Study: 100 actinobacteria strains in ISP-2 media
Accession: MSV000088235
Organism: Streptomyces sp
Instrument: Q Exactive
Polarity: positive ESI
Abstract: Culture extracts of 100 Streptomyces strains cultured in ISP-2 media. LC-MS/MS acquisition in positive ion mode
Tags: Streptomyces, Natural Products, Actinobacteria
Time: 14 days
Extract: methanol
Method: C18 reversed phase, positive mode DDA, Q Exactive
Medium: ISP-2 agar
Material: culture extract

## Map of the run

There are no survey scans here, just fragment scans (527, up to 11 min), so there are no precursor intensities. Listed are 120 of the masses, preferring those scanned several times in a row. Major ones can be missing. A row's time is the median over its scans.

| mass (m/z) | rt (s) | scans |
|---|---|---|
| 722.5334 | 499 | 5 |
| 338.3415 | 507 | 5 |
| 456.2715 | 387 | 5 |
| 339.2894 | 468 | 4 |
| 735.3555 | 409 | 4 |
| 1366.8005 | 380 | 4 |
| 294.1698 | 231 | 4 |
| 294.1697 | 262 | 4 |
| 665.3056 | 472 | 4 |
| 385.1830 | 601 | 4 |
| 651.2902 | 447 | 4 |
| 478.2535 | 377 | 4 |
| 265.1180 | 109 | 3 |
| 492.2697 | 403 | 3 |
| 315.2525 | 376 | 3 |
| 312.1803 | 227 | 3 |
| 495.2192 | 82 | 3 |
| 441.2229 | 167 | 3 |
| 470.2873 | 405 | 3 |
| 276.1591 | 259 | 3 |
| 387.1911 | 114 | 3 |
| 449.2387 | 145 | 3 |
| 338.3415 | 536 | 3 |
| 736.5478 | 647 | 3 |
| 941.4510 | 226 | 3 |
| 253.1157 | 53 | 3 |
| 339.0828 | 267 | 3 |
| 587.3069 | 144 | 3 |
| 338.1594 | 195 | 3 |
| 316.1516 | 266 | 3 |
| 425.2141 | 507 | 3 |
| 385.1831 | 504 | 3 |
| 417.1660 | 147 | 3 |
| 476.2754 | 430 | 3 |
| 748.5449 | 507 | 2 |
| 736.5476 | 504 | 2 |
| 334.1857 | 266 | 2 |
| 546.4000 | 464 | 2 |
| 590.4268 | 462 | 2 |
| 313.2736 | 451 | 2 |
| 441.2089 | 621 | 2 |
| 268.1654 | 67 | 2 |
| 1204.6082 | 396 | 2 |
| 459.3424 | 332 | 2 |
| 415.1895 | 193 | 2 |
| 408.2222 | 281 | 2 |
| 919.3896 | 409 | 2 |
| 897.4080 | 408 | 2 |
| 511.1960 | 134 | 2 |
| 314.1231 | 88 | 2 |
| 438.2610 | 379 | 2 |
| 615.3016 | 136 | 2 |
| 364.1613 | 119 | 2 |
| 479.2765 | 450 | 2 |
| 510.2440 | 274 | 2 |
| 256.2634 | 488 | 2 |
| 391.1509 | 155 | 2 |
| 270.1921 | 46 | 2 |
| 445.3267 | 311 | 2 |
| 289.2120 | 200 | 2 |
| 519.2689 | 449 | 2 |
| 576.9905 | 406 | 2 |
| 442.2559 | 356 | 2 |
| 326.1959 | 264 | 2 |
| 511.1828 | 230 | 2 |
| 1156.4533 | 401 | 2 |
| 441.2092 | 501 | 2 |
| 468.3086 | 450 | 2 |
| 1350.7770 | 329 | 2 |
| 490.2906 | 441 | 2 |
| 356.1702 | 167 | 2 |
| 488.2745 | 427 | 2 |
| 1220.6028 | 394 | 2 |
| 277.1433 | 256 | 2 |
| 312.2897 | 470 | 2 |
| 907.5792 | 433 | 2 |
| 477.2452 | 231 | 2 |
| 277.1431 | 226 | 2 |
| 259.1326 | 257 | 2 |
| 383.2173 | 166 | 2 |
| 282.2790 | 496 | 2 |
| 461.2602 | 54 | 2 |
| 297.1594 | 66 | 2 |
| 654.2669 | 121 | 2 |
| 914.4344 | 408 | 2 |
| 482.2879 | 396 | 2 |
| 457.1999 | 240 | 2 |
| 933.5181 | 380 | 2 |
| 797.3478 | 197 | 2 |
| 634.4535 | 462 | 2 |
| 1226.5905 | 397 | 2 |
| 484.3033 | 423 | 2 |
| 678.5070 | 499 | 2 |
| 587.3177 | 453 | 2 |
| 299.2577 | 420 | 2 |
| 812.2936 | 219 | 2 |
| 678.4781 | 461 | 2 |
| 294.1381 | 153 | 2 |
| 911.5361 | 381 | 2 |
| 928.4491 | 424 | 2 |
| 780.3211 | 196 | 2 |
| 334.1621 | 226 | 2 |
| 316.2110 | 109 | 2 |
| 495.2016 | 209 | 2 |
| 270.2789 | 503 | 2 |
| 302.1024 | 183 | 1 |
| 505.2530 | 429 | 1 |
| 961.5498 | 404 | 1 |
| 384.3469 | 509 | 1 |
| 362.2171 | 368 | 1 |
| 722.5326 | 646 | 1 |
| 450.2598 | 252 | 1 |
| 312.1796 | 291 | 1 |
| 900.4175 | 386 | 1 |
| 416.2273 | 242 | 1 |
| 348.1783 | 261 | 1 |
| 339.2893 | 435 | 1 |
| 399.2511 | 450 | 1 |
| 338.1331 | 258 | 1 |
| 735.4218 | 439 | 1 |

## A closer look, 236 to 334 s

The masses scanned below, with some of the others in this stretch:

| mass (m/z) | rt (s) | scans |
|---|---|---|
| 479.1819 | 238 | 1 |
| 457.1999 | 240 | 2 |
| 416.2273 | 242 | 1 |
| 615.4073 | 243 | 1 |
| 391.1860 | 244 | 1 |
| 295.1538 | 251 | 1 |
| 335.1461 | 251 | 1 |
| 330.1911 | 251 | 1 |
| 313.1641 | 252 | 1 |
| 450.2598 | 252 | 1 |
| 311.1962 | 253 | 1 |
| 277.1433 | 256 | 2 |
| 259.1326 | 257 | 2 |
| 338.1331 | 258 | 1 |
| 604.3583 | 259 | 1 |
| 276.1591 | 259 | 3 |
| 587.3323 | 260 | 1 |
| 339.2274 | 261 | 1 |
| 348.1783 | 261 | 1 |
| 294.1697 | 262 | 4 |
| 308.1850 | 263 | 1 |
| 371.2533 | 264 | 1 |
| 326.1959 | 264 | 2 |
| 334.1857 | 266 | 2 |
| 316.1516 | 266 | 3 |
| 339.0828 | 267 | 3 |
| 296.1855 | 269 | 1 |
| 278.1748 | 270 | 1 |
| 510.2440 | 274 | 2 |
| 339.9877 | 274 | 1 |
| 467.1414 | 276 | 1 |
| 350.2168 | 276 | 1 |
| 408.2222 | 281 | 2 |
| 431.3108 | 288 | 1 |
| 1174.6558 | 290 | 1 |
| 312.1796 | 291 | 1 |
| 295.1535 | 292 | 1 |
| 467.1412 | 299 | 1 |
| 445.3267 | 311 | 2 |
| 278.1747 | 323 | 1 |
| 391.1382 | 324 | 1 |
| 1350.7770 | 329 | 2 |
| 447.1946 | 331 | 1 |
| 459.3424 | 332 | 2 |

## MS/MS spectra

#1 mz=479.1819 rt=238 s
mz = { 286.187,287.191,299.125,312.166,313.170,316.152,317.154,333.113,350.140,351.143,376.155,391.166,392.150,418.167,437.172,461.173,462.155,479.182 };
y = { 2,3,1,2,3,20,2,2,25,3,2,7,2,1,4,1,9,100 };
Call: Best ion formula, uncertain: C21H32N2NaO7S+. (p = 0.81).
Peaks: 479.182: C21H32N2NaO7S+ precursor; 462.155: C21H29NNaO7S+; 437.172: C19H30N2NaO6S+; 392.150: C18H27NNaO5S+; 391.166: C18H28N2NaO4S+; 376.155: C18H27NNaO4S+; 350.140: C16H25NNaO4S+; 333.113: C16H22NaO4S+; 316.152: C16H23NNaO4+

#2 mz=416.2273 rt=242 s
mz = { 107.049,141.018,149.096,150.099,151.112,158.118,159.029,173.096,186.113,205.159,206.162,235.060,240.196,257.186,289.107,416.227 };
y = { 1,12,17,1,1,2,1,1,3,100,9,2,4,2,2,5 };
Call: Likely formula C20H30O8 ([M+NH4]+, ion C20H34NO8+). (p = 0.97). Likely class: Organooxygen compounds.
Peaks: 416.227: C20H34NO8+ precursor; 240.196: C14H26NO2+; 205.159: C14H21O+; 149.096: C10H13O+; 141.018: C6H5O4+

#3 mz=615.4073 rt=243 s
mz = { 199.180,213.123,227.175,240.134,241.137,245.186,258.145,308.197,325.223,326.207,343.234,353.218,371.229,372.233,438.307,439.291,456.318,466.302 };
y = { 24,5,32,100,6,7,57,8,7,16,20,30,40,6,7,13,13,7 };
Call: Likely formula C29H54N6O8 ([M+H]+, ion C29H55N6O8+). (p = 0.97). Likely class: Carboxylic acids and derivatives.
Peaks: 466.302: C23H40N5O5+; 456.318: C22H42N5O5+; 439.291: C22H39N4O5+; 371.229: C17H31N4O5+; 343.234: C16H31N4O4+; 326.207: C16H28N3O4+; 308.197: C16H26N3O3+; 258.145: C11H20N3O4+; 245.186: C12H25N2O3+; 240.134: C11H18N3O3+; 227.175: C12H23N2O2+; 213.123: C10H17N2O3+; 199.180: C11H23N2O+

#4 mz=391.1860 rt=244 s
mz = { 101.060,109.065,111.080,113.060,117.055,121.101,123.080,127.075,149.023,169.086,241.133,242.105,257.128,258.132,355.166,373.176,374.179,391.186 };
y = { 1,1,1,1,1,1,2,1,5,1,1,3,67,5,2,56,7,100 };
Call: Likely formula C20H26N2O6 ([M+H]+, ion C20H27N2O6+). (p = 0.74).
Peaks: 391.186: C20H27N2O6+ precursor; 373.176: C20H25N2O5+; 257.128: C15H17N2O2+; 149.023: C8H5O3+

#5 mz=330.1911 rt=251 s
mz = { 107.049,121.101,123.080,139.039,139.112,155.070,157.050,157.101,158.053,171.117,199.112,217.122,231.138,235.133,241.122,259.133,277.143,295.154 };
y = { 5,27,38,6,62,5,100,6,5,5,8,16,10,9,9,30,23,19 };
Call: Likely formula C16H24O6 ([M+NH4]+, ion C16H28NO6+). (p = 0.99).
Peaks: 295.154: C16H23O5+; 277.143: C16H21O4+; 259.133: C16H19O3+; 241.122: C16H17O2+; 235.133: C14H19O3+; 231.138: C15H19O2+; 217.122: C14H17O2+; 199.112: C14H15O+; 171.117: C13H15+; 157.101: C12H13+; 157.050: C7H9O4+; 155.070: C8H11O3+; 139.112: C9H15O+; 139.039: C7H7O3+; 121.101: C9H13+; 107.049: C7H7O+

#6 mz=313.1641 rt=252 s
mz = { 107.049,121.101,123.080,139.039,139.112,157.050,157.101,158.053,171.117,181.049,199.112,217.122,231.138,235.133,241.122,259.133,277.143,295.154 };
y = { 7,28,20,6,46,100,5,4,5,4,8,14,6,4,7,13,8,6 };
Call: Appears at about the same time as scan 5, and together they fit one molecule, C16H24O6, as [M+NH4]+ there and [M+H]+ here. So this ion is probably C16H25O6+.
Peaks: 295.154: C16H23O5+; 277.143: C16H21O4+; 259.133: C16H19O3+; 241.122: C16H17O2+; 235.133: C14H19O3+; 231.138: C15H19O2+; 217.122: C14H17O2+; 199.112: C14H15O+; 171.117: C13H15+; 157.101: C12H13+; 157.050: C7H9O4+; 139.112: C9H15O+; 139.039: C7H7O3+; 121.101: C9H13+; 107.049: C7H7O+

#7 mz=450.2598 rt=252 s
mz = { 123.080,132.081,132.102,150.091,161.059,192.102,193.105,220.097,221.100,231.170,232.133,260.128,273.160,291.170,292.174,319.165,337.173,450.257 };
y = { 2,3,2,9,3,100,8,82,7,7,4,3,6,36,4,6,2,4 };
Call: Likely formula C23H35N3O6 ([M+H]+, ion C23H36N3O6+). (p = 0.99).
Peaks: 450.257: C23H36N3O6+ precursor; 319.165: C17H23N2O4+; 291.170: C16H23N2O3+; 273.160: C16H21N2O2+; 232.133: C14H18NO2+; 231.170: C11H23N2O3+; 220.097: C12H14NO3+; 192.102: C11H14NO2+; 150.091: C9H12NO+

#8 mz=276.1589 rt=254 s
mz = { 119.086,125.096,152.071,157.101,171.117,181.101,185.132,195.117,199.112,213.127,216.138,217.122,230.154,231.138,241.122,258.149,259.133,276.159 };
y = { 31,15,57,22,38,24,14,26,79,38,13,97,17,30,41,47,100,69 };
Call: The ion is C16H22NO3+. (p = 1.00).
Peaks: 276.159: C16H22NO3+ precursor; 259.133: C16H19O3+; 258.149: C16H20NO2+; 241.122: C16H17O2+; 231.138: C15H19O2+; 230.154: C15H20NO+; 217.122: C14H17O2+; 216.138: C14H18NO+; 213.127: C15H17O+; 199.112: C14H15O+; 195.117: C15H15+; 185.132: C14H17+; 181.101: C14H13+; 171.117: C13H15+; 157.101: C12H13+; 152.071: C8H10NO2+; 125.096: C8H13O+; 119.086: C9H11+

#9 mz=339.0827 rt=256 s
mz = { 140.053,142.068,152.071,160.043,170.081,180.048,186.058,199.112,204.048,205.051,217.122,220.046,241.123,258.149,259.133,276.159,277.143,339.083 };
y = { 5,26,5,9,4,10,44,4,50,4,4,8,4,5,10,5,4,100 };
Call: Likely formula C15H18N2O3S2 ([M+H]+, ion C15H19N2O3S2+). (p = 0.96). Likely class: Carboxylic acids and derivatives.
Peaks: 339.083: C15H19N2O3S2+ precursor; 220.046: C8H14NO2S2+; 217.122: C14H17O2+; 204.048: C11H10NOS+; 199.112: C14H15O+; 186.058: C8H12NO2S+; 180.048: C9H10NOS+; 170.081: C8H12NO3+; 160.043: C6H10NO2S+; 152.071: C8H10NO2+; 142.068: C7H12NS+; 140.053: C7H10NS+

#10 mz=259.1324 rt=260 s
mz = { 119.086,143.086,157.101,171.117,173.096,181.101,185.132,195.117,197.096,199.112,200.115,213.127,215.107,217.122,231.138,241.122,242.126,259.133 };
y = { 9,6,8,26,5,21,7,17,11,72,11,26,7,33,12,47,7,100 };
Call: The ion is C16H19O3+. (p = 1.00).
Peaks: 259.133: C16H19O3+ precursor; 241.122: C16H17O2+; 231.138: C15H19O2+; 217.122: C14H17O2+; 215.107: C14H15O2+; 213.127: C15H17O+; 199.112: C14H15O+; 197.096: C14H13O+; 195.117: C15H15+; 185.132: C14H17+; 181.101: C14H13+; 173.096: C12H13O+; 171.117: C13H15+; 157.101: C12H13+; 143.086: C11H11+; 119.086: C9H11+

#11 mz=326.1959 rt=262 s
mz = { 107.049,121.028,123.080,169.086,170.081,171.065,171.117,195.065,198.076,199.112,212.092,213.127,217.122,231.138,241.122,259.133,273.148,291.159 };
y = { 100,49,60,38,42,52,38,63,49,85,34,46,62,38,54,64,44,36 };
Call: The ion is C17H28NO5+. (p = 1.00).
Peaks: 291.159: C17H23O4+; 273.148: C17H21O3+; 259.133: C16H19O3+; 241.122: C16H17O2+; 231.138: C15H19O2+; 217.122: C14H17O2+; 213.127: C15H17O+; 212.092: C10H14NO4+; 199.112: C14H15O+; 198.076: C9H12NO4+; 195.065: C10H11O4+; 171.117: C13H15+; 171.065: C8H11O4+; 170.081: C8H12NO3+; 169.086: C9H13O3+; 121.028: C7H5O2+; 107.049: C7H7O+

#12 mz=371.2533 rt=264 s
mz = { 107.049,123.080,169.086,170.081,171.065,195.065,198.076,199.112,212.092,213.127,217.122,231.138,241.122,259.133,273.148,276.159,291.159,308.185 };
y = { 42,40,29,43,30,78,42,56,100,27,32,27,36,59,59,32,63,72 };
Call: No formula scored well. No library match.

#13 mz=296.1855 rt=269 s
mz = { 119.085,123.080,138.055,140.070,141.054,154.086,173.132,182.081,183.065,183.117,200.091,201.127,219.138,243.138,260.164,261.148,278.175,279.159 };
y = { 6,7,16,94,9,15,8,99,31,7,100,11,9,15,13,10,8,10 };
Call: The ion is C16H26NO4+. (p = 1.00).
Peaks: 279.159: C16H23O4+; 278.175: C16H24NO3+; 261.148: C16H21O3+; 260.164: C16H22NO2+; 243.138: C16H19O2+; 219.138: C14H19O2+; 201.127: C14H17O+; 200.091: C9H14NO4+; 183.117: C14H15+; 183.065: C9H11O4+; 182.081: C9H12NO3+; 173.132: C13H17+; 154.086: C8H12NO2+; 141.054: C7H9O3+; 140.070: C7H10NO2+; 138.055: C7H8NO2+; 119.085: C9H11+

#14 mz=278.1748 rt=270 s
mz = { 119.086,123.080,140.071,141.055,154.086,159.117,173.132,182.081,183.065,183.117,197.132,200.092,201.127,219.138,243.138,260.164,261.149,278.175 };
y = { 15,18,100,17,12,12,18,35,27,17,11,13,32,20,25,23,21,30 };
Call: The ion is C16H24NO3+. (p = 1.00).
Peaks: 278.175: C16H24NO3+ precursor; 261.149: C16H21O3+; 260.164: C16H22NO2+; 243.138: C16H19O2+; 219.138: C14H19O2+; 201.127: C14H17O+; 197.132: C15H17+; 183.117: C14H15+; 182.081: C9H12NO3+; 173.132: C13H17+; 159.117: C12H15+; 154.086: C8H12NO2+; 141.055: C7H9O3+; 140.071: C7H10NO2+; 119.086: C9H11+

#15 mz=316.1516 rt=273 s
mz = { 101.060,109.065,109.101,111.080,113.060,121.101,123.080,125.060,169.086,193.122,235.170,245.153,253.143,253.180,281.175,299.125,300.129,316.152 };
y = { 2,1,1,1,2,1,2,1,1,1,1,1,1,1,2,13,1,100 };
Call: Best ion formula, uncertain: C16H23NNaO4+. (p = 0.83).
Peaks: 316.152: C16H23NNaO4+ precursor; 299.125: C16H20NaO4+; 253.143: C14H21O4+; 245.153: C16H21O2+; 235.170: C15H23O2+; 193.122: C12H17O2+; 169.086: C9H13O3+; 125.060: C7H9O2+; 121.101: C9H13+; 113.060: C6H9O2+; 111.080: C7H11O+; 109.101: C8H13+; 109.065: C7H9O+; 101.060: C5H9O2+

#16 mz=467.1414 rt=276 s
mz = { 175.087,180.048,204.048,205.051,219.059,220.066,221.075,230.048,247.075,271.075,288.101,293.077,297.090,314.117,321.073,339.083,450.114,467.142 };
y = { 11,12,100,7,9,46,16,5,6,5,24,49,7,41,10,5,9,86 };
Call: Likely formula C20H26N4O5S2 ([M+H]+, ion C20H27N4O5S2+). (p = 0.95). Likely class: Carboxylic acids and derivatives.
Peaks: 467.142: C20H27N4O5S2+ precursor; 450.114: C20H24N3O5S2+; 339.083: C15H19N2O3S2+; 321.073: C15H17N2O2S2+; 314.117: C13H20N3O4S+; 297.090: C13H17N2O4S+; 293.077: C14H17N2OS2+; 230.048: C9H12NO4S+; 221.075: C11H13N2OS+; 220.066: C11H12N2OS+•; 219.059: C11H11N2OS+; 204.048: C11H10NOS+; 180.048: C9H10NOS+; 175.087: C10H11N2O+

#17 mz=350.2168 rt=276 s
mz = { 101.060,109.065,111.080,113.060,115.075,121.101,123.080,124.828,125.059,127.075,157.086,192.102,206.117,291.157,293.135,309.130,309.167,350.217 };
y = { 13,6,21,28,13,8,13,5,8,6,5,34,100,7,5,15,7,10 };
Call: The ion is C16H32NO7+. This scan alone may not settle the call. (p = 0.95).
Peaks: 350.217: C16H32NO7+ precursor; 192.102: C11H14NO2+; 157.086: C8H13O3+; 127.075: C7H11O2+; 125.059: C7H9O2+; 121.101: C9H13+; 115.075: C6H11O2+; 113.060: C6H9O2+; 111.080: C7H11O+; 109.065: C7H9O+; 101.060: C5H9O2+

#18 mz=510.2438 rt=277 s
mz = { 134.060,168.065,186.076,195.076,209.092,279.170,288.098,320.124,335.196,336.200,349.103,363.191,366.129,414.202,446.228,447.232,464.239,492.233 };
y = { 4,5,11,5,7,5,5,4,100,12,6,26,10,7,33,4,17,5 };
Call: Likely formula C24H35N3O9 ([M+H]+, ion C24H36N3O9+). (p = 0.84). Likely class: Carboxylic acids and derivatives.
Peaks: 492.233: C24H34N3O8+; 464.239: C23H34N3O7+; 446.228: C23H32N3O6+; 414.202: C22H28N3O5+; 366.129: C16H20N3O7+; 363.191: C19H27N2O5+; 349.103: C16H17N2O7+; 335.196: C18H27N2O4+; 320.124: C15H18N3O5+; 288.098: C14H14N3O4+; 279.170: C15H23N2O3+; 209.092: C10H13N2O3+; 195.076: C9H11N2O3+; 186.076: C8H12NO4+; 168.065: C8H10NO3+; 134.060: C8H8NO+

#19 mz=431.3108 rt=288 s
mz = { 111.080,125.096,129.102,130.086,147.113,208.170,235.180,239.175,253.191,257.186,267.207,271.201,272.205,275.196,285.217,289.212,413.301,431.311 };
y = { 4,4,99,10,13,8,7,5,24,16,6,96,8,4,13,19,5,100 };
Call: Likely formula C22H42N2O6 ([M+H]+, ion C22H43N2O6+). (p = 1.00). Likely class: Carboxylic acids and derivatives.
Peaks: 431.311: C22H43N2O6+ precursor; 413.301: C22H41N2O5+; 289.212: C14H29N2O4+; 285.217: C15H29N2O3+; 275.196: C13H27N2O4+; 271.201: C14H27N2O3+; 267.207: C15H27N2O2+; 257.186: C13H25N2O3+; 253.191: C14H25N2O2+; 239.175: C13H23N2O2+; 235.180: C14H23N2O+; 208.170: C13H22NO+; 147.113: C6H15N2O2+; 130.086: C6H12NO2+; 129.102: C6H13N2O+; 125.096: C8H13O+; 111.080: C7H11O+

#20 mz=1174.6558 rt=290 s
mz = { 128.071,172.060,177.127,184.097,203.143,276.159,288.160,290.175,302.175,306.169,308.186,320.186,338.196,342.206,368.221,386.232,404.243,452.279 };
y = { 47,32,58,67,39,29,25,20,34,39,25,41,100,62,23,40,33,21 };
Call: No formula scored well. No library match.

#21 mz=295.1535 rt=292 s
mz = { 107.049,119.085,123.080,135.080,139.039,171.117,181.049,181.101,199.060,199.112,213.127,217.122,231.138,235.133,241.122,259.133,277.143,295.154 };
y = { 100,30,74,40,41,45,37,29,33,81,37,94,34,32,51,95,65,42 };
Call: The ion is C16H23O5+. (p = 1.00).
Peaks: 295.154: C16H23O5+ precursor; 277.143: C16H21O4+; 259.133: C16H19O3+; 241.122: C16H17O2+; 235.133: C14H19O3+; 231.138: C15H19O2+; 217.122: C14H17O2+; 213.127: C15H17O+; 199.112: C14H15O+; 199.060: C9H11O5+; 181.101: C14H13+; 181.049: C9H9O4+; 171.117: C13H15+; 139.039: C7H7O3+; 135.080: C9H11O+; 119.085: C9H11+; 107.049: C7H7O+

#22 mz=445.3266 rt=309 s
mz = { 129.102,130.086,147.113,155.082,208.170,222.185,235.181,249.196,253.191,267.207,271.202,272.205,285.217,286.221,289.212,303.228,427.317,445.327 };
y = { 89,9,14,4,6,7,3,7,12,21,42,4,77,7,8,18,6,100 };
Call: Likely formula C23H44N2O6 ([M+H]+, ion C23H45N2O6+). (p = 1.00). Likely class: Carboxylic acids and derivatives.
Peaks: 445.327: C23H45N2O6+ precursor; 427.317: C23H43N2O5+; 303.228: C15H31N2O4+; 289.212: C14H29N2O4+; 285.217: C15H29N2O3+; 271.202: C14H27N2O3+; 267.207: C15H27N2O2+; 253.191: C14H25N2O2+; 222.185: C14H24NO+; 208.170: C13H22NO+; 155.082: C7H11N2O2+; 147.113: C6H15N2O2+; 130.086: C6H12NO2+; 129.102: C6H13N2O+

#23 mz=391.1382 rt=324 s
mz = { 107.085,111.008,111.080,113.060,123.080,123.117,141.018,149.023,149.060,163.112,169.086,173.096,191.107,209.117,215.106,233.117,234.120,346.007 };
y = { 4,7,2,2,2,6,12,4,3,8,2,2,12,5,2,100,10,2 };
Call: Likely formula C20H22O8 ([M+H]+, ion C20H23O8+). (p = 0.86).
Peaks: 233.117: C14H17O3+; 209.117: C12H17O3+; 191.107: C12H15O2+; 163.112: C11H15O+; 149.023: C8H5O3+; 141.018: C6H5O4+; 123.117: C9H15+; 111.008: C5H3O3+

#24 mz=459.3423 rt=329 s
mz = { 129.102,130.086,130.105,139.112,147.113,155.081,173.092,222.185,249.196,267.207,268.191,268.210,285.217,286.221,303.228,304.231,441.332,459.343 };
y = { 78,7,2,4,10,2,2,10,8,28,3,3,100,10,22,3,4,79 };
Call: Likely formula C24H46N2O6 ([M+H]+, ion C24H47N2O6+). (p = 1.00). Likely class: Carboxylic acids and derivatives.
Peaks: 459.343: C24H47N2O6+ precursor; 441.332: C24H45N2O5+; 303.228: C15H31N2O4+; 285.217: C15H29N2O3+; 267.207: C15H27N2O2+; 249.196: C15H25N2O+; 222.185: C14H24NO+; 147.113: C6H15N2O2+; 139.112: C9H15O+; 130.086: C6H12NO2+; 129.102: C6H13N2O+

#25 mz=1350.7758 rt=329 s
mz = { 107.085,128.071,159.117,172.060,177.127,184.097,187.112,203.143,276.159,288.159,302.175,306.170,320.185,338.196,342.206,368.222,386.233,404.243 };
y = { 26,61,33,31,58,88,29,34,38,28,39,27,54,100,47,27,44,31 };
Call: By mass alone: 159.117 C12H15+, 107.085 C8H11+. No formula scored well. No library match.

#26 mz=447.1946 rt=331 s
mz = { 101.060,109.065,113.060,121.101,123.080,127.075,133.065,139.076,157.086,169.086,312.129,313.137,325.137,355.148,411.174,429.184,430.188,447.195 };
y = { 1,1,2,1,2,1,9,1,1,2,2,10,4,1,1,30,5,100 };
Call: Best ion formula, uncertain: C23H31N2O5S+. (p = 0.68).
Peaks: 447.195: C23H31N2O5S+ precursor; 429.184: C23H29N2O4S+; 411.174: C23H27N2O3S+; 355.148: C20H23N2O2S+; 325.137: C19H21N2OS+; 313.137: C18H21N2OS+; 169.086: C9H13O3+; 157.086: C8H13O3+; 133.065: C9H9O+; 121.101: C9H13+; 113.060: C6H9O2+

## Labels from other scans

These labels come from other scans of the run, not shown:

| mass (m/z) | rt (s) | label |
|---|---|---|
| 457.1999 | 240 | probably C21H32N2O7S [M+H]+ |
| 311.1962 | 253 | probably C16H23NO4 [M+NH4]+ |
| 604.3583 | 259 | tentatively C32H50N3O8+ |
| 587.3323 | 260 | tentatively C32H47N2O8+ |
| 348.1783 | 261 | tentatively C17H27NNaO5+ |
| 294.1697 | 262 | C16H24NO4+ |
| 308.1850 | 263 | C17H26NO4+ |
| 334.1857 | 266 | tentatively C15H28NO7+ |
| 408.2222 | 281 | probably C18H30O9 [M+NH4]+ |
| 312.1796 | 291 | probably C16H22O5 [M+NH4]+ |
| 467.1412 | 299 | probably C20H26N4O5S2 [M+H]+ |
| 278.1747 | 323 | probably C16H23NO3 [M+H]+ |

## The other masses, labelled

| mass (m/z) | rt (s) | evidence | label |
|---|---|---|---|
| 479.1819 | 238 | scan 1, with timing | probably [M+Na]+ of the molecule that gives 457.1999 (C21H32N2O7S) |
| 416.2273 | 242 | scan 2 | probably C20H30O8 [M+NH4]+ |
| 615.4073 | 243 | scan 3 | probably C29H54N6O8 [M+H]+ |
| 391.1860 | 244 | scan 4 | probably C20H26N2O6 [M+H]+ |
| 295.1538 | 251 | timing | probably [M+H-H2O]+ of the molecule that gives 313.1641 (C16H24O6) |
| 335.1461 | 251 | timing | probably [M+Na]+ of the molecule that gives 313.1641 (C16H24O6) |
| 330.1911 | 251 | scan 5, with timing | probably [M+NH4]+ of the molecule that gives 313.1641 (C16H24O6) |
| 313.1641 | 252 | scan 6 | probably C16H24O6 [M+H]+ |
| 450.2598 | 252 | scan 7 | probably C23H35N3O6 [M+H]+ |
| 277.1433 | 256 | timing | probably [M+H-2H2O]+ of the molecule that gives 313.1641 (C16H24O6) |
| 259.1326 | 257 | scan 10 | C16H19O3+ |
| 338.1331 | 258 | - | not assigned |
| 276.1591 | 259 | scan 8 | C16H22NO3+ |
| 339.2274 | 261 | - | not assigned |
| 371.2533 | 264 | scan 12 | not assigned |
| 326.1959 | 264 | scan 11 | C17H28NO5+ |
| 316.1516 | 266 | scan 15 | tentatively C16H23NNaO4+ |
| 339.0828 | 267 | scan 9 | probably C15H18N2O3S2 [M+H]+ |
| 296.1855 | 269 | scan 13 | C16H26NO4+ |
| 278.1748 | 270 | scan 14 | C16H24NO3+ |
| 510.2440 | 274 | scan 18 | probably C24H35N3O9 [M+H]+ |
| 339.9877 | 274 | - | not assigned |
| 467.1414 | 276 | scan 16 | probably C20H26N4O5S2 [M+H]+ |
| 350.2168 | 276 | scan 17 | probably C16H32NO7+ |
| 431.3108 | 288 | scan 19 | probably C22H42N2O6 [M+H]+ |
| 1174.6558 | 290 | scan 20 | not assigned |
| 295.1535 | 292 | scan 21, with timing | probably [M+H]+ of the molecule that gives 312.1796 (C16H22O5) |
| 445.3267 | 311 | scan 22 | probably C23H44N2O6 [M+H]+ |
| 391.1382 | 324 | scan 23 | probably C20H22O8 [M+H]+ |
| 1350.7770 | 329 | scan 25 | not assigned |
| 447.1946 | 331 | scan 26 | tentatively C23H31N2O5S+ |
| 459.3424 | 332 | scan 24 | probably C24H46N2O6 [M+H]+ |

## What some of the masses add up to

- At 240 s, 2 masses probably come from one molecule, C21H32N2O7S: 457.1999 [M+H]+ and 479.1819 [M+Na]+.
- At 252 s, 5 masses probably come from one molecule, C16H24O6: 313.1641 [M+H]+, 335.1461 [M+Na]+, 330.1911 [M+NH4]+, 295.1538 [M+H-H2O]+ and 277.1433 [M+H-2H2O]+.
- At 291 s, 2 masses probably come from one molecule, C16H22O5: 312.1796 [M+NH4]+ and 295.1535 [M+H]+.